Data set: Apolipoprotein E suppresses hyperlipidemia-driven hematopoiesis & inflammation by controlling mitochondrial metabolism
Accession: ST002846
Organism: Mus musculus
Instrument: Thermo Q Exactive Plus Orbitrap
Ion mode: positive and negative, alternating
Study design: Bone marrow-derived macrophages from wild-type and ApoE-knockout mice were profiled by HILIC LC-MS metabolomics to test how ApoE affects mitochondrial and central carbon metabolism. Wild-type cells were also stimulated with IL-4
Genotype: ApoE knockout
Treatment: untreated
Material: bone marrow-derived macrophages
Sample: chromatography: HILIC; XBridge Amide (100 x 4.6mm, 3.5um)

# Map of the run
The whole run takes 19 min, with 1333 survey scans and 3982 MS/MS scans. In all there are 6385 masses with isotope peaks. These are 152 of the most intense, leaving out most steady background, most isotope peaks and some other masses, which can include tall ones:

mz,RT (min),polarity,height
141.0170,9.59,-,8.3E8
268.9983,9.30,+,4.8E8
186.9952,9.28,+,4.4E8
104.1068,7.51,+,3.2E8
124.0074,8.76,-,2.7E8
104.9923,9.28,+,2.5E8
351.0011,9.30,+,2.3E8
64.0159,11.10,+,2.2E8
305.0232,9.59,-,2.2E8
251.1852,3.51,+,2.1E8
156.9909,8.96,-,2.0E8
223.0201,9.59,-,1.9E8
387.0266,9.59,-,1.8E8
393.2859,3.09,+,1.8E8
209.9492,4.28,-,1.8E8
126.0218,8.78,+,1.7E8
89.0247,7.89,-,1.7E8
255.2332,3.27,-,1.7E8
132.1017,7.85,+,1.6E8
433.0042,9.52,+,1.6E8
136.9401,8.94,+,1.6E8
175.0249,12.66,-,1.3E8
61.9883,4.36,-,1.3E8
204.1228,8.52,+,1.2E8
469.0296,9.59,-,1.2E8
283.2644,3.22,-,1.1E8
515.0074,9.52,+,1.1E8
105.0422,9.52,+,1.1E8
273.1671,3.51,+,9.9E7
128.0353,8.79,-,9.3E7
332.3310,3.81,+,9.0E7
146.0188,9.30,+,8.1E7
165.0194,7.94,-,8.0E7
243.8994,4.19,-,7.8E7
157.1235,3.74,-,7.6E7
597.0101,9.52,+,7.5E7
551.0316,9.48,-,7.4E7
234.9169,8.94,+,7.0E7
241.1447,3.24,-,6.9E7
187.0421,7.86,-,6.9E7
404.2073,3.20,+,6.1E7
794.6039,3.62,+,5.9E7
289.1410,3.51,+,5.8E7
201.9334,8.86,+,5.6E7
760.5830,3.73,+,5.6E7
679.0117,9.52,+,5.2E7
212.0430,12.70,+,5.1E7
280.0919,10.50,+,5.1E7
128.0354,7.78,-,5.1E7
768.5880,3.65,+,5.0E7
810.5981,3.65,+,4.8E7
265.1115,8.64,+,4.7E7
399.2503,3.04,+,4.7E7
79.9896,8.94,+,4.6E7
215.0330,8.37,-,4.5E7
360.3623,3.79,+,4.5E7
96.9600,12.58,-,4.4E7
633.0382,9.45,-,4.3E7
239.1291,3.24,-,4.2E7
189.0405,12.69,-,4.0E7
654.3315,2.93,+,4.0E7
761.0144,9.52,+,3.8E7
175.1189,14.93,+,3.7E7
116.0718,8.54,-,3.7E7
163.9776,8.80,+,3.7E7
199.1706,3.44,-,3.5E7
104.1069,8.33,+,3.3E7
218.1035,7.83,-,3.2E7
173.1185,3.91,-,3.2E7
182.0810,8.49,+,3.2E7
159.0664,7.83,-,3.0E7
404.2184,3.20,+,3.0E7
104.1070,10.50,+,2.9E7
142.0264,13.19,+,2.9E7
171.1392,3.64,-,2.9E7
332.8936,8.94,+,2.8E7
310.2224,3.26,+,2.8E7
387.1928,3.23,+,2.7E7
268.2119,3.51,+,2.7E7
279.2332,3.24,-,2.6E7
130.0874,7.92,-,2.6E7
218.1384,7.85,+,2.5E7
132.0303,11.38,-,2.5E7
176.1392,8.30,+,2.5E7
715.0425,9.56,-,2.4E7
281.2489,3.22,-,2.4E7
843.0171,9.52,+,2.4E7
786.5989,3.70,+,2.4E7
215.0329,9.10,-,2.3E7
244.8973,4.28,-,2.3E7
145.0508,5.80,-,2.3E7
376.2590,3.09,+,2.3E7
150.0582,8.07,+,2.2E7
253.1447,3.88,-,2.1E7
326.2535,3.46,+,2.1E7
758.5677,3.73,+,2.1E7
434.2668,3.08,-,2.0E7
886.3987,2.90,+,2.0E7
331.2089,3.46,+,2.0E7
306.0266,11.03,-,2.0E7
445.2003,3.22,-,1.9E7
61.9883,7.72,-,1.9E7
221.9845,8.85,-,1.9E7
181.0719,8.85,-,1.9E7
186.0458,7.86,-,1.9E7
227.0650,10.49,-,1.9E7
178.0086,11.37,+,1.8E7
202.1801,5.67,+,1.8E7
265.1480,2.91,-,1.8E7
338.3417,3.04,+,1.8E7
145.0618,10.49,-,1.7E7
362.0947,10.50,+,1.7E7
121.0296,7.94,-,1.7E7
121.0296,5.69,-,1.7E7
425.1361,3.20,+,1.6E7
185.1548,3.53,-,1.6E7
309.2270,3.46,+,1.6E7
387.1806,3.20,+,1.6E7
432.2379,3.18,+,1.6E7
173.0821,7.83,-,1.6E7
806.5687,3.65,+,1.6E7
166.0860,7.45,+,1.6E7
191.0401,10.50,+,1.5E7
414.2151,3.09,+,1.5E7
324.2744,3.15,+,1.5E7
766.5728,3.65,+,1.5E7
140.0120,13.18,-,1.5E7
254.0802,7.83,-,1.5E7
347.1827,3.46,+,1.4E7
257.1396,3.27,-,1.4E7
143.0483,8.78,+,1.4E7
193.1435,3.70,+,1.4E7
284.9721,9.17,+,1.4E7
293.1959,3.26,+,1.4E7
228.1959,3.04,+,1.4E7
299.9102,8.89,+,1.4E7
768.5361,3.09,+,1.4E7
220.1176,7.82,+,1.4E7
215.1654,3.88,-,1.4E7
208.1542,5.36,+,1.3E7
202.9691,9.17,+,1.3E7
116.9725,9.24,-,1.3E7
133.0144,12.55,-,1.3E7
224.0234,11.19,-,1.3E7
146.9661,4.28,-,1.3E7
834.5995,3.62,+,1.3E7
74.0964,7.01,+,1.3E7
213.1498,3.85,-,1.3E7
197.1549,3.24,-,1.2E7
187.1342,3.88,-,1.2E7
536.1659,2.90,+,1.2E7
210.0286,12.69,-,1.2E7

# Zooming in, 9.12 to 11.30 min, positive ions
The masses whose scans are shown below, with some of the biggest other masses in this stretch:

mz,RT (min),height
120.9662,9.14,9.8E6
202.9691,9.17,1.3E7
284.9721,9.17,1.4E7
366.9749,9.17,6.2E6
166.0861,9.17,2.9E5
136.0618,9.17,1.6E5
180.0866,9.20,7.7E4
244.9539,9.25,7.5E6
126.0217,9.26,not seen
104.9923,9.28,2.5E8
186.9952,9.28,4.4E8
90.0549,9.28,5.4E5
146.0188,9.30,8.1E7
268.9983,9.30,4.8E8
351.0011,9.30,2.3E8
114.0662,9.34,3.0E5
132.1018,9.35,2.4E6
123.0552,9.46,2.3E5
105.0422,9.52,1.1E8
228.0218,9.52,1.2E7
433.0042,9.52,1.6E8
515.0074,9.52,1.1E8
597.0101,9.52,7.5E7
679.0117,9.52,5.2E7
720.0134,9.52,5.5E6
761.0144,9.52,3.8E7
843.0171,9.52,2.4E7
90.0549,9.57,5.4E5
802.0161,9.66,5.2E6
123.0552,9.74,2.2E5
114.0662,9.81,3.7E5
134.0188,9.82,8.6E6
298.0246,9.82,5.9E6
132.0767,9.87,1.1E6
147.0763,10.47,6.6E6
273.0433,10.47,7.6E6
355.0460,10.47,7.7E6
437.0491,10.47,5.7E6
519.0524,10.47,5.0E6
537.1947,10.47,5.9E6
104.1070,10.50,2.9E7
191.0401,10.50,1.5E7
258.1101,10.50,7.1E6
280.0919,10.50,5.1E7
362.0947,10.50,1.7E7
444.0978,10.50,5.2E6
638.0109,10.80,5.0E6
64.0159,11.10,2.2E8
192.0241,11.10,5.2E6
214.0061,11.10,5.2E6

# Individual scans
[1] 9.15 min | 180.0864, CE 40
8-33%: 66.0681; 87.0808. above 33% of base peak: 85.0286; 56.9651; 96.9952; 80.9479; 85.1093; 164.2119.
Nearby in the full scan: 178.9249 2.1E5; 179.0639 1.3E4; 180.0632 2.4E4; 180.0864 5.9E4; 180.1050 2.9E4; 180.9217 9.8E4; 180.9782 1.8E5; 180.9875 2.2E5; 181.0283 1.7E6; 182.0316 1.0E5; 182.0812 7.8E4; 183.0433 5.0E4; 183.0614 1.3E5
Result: Composition C6H14NO5+; not identified further. A better scan would help confirm this.

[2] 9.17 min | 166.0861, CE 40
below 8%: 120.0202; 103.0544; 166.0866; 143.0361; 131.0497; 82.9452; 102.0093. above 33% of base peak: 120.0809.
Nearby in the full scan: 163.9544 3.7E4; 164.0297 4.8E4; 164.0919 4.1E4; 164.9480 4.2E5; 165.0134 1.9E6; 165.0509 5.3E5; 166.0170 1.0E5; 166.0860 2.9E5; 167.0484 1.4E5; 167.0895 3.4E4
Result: [M+H]+ of C9H11NO2, probably Phenylalanine, NC(Cc1ccccc1)C(=O)O. Confidence 0.78. Class: Carboxylic acids and derivatives.
Chance of each structure for C9H11NO2 [M+H]+:
- Phenylalanine, NC(Cc1ccccc1)C(=O)O (78%)
- not listed (22%)
Peak assignments:
- m/z 166.0866 C9H12NO2+ (precursor)
- m/z 120.0809 C8H10N+ phenylalanine immonium
- m/z 103.0544 C8H7+

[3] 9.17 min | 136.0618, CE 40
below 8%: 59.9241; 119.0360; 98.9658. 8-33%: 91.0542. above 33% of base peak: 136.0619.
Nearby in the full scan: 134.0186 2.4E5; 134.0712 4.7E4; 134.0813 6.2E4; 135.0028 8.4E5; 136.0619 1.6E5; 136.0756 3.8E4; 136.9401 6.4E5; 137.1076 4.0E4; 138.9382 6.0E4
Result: Ion formula probably C5H6N5+. May be an in-source fragment.

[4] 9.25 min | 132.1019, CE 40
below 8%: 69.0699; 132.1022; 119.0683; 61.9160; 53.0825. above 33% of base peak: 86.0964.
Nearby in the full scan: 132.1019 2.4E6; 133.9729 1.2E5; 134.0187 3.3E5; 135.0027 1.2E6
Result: Likely formula C6H13NO2 ([M+H]+, ion C6H14NO2+). Confidence 0.78.
Chance of each structure for C6H13NO2 [M+H]+:
- Leucine, CC(C)CC(N)C(=O)O (36%)
- Norleucine, CCCCC(N)C(=O)O (7%)
- Isoleucine, CCC(C)C(N)C(=O)O (3%)
- not listed (54%)
Peak assignments:
- m/z 132.1022 C6H14NO2+ (precursor)
- m/z 86.0964 C5H12N+
- m/z 69.0699 C5H9+

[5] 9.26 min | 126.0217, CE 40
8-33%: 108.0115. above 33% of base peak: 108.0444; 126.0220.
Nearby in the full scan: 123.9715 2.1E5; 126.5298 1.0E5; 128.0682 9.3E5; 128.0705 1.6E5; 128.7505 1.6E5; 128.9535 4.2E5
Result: Ion formula probably C2H8NO3S+. A better scan would help confirm this.

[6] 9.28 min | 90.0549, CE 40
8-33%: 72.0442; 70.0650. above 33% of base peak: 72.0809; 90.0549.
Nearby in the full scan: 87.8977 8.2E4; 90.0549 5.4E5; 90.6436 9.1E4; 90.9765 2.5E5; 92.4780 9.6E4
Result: Composition C3H8NO2+; not identified further. Much of the strong signal is not assigned to this ion.

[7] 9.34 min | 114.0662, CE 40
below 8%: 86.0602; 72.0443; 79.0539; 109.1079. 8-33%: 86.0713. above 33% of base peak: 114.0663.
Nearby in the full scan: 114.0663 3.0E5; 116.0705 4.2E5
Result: Likely formula C4H7N3O ([M+H]+, ion C4H8N3O+). Confidence 0.85.
Chance of each structure for C4H7N3O [M+H]+:
- Creatinine, Cn1cc(O)nc1N (34%)
- not listed (66%)
Peak assignments:
- m/z 114.0663 C4H8N3O+ (precursor)
- m/z 86.0713 C3H8N3+
- m/z 72.0443 C3H6NO+

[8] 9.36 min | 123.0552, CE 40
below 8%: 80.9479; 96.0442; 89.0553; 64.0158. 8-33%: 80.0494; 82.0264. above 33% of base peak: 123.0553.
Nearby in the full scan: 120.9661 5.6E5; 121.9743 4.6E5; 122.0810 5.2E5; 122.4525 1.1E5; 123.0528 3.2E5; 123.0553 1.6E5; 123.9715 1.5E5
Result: Composition C6H7N2O+; not identified further.

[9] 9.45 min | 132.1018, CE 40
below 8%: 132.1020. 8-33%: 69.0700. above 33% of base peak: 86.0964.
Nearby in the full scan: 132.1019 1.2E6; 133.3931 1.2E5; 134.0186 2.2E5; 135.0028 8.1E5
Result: [M+H]+ of C6H13NO2; a weak lead is Isoleucine, CCC(C)C(N)C(=O)O or something close to it. Confidence 0.53.
Chance of each structure for C6H13NO2 [M+H]+:
- Isoleucine, CCC(C)C(N)C(=O)O (32%)
- Leucine, CC(C)CC(N)C(=O)O (9%)
- Norleucine, CCCCC(N)C(=O)O (3%)
- not listed (56%)
Peak assignments:
- m/z 132.1020 C6H14NO2+ (precursor)
- m/z 86.0964 C5H12N+
- m/z 69.0700 C5H9+

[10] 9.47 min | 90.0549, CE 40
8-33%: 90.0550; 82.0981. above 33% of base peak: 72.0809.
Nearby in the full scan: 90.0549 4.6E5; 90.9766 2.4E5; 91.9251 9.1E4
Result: Ion formula probably C3H8NO2+. A better scan would help confirm this. Much of the strong signal is not assigned to this ion.

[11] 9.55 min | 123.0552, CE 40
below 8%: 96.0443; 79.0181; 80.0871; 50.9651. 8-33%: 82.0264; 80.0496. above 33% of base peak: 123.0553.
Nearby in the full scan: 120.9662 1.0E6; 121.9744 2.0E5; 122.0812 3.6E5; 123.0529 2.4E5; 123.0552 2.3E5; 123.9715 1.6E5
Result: Ion formula probably C6H7N2O+. Confidence 0.88.
Peak assignments:
- m/z 123.0553 C6H7N2O+ (precursor)
- m/z 96.0443 C5H6NO+
- m/z 80.0496 C5H6N+
- m/z 79.0181 C5H3O+

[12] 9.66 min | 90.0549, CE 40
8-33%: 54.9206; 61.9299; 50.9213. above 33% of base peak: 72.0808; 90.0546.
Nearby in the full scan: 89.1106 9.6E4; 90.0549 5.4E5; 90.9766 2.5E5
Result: Ion formula probably C3H8NO2+. May be an in-source fragment. Much of the strong signal is not assigned to this ion.

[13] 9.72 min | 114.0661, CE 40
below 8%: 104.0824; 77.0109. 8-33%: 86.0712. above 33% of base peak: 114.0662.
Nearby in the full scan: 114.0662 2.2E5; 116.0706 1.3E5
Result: Likely formula C4H7N3O ([M+H]+, ion C4H8N3O+). Confidence 0.78.
Chance of each structure for C4H7N3O [M+H]+:
- Creatinine, CN1CC(=O)NC1=N (30%)
- not listed (70%)
Peak assignments:
- m/z 114.0662 C4H8N3O+ (precursor)
- m/z 86.0712 C3H8N3+

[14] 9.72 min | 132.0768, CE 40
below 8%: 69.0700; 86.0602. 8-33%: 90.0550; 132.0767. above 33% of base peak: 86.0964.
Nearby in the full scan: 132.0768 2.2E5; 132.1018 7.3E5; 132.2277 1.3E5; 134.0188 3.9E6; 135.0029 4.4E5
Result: Composition C4H10N3O2+; not identified further. Much of the strong signal is not assigned to this ion. The spectrum may be mixed.

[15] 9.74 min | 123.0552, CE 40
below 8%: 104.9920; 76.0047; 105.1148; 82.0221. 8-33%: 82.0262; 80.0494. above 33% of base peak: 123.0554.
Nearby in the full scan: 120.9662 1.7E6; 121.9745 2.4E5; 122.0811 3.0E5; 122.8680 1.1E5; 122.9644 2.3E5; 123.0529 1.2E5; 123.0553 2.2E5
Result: Composition C6H7N2O+; not identified further. The spectrum may be mixed.

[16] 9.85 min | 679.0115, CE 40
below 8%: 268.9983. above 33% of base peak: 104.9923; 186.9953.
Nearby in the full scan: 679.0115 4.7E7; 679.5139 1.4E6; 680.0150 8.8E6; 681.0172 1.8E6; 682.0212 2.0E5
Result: Reads as salt cluster ion (C16H24O16Na9+). Confidence 0.62.

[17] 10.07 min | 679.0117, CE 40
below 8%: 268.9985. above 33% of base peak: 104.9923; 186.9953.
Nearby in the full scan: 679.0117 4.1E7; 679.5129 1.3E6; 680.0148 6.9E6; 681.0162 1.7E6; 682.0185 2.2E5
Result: Reads as salt cluster ion (C16H24O16Na9+). Confidence 0.62.

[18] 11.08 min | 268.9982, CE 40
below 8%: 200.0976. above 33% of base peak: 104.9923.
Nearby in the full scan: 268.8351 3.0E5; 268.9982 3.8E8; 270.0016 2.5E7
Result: Reads as salt cluster ion (C6H9O6Na4+). A better scan would help confirm this. Confidence 0.95.

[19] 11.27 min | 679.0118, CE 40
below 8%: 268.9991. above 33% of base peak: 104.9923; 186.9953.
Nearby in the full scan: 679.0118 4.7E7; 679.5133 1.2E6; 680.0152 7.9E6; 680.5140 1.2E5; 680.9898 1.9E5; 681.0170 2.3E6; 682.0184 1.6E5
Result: Reads as salt cluster ion (C16H24O16Na9+). Confidence 0.62.

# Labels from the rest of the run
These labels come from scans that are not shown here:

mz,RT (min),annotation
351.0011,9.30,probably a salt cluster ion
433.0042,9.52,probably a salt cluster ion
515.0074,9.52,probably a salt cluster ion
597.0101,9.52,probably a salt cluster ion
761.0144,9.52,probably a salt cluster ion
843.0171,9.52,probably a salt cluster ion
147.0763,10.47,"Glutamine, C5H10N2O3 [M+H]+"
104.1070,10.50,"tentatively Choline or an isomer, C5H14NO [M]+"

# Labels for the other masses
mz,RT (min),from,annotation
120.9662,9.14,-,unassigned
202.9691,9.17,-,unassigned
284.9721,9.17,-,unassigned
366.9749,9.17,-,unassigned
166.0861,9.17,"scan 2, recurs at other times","likely Phenylalanine, C9H11NO2 [M+H]+ (perhaps background, or a peak's tail)"
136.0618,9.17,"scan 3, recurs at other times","tentatively C5H6N5+ (perhaps background, or a peak's tail)"
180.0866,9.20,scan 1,probably C6H14NO5+
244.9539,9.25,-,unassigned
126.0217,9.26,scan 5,"tentatively C2H8NO3S+ (not in the survey scan, so doubtful)"
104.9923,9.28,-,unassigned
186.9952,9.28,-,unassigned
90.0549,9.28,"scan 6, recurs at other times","probably C3H8NO2+ (the spectrum may be mixed) (perhaps background, or a peak's tail)"
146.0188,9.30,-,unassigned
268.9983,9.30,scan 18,probably a salt cluster ion
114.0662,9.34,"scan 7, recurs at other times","probably C4H7N3O [M+H]+ (perhaps background, or a peak's tail)"
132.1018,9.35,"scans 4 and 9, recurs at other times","tentatively Isoleucine or an isomer, C6H13NO2 [M+H]+ (perhaps background, or a peak's tail)"
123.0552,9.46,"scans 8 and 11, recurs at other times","probably C6H7N2O+ (perhaps background, or a peak's tail)"
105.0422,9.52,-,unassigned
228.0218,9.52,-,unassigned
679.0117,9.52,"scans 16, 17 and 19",probably a salt cluster ion
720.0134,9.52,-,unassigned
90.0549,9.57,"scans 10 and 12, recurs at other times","tentatively C3H8NO2+ (the spectrum may be mixed) (perhaps background, or a peak's tail)"
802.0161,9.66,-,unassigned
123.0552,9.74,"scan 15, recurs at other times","probably C6H7N2O+ (the spectrum may be mixed) (perhaps background, or a peak's tail)"
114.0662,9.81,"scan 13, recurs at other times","probably C4H7N3O [M+H]+ (perhaps background, or a peak's tail)"
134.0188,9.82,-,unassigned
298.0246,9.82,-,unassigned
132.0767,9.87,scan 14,probably C4H10N3O2+ (the spectrum may be mixed)
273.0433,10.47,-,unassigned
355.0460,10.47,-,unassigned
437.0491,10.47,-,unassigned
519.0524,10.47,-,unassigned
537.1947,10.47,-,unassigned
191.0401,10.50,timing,probably [M+2Na-H]+ of the molecule that gives 147.0763 (Glutamine)
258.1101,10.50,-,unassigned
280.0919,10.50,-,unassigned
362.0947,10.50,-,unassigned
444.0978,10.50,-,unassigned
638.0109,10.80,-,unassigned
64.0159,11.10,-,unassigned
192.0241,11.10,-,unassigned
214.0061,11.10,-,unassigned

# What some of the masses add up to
- At 10.47 min, 2 masses probably come from one molecule, Glutamine (C5H10N2O3): 147.0763 [M+H]+ and 191.0401 [M+2Na-H]+.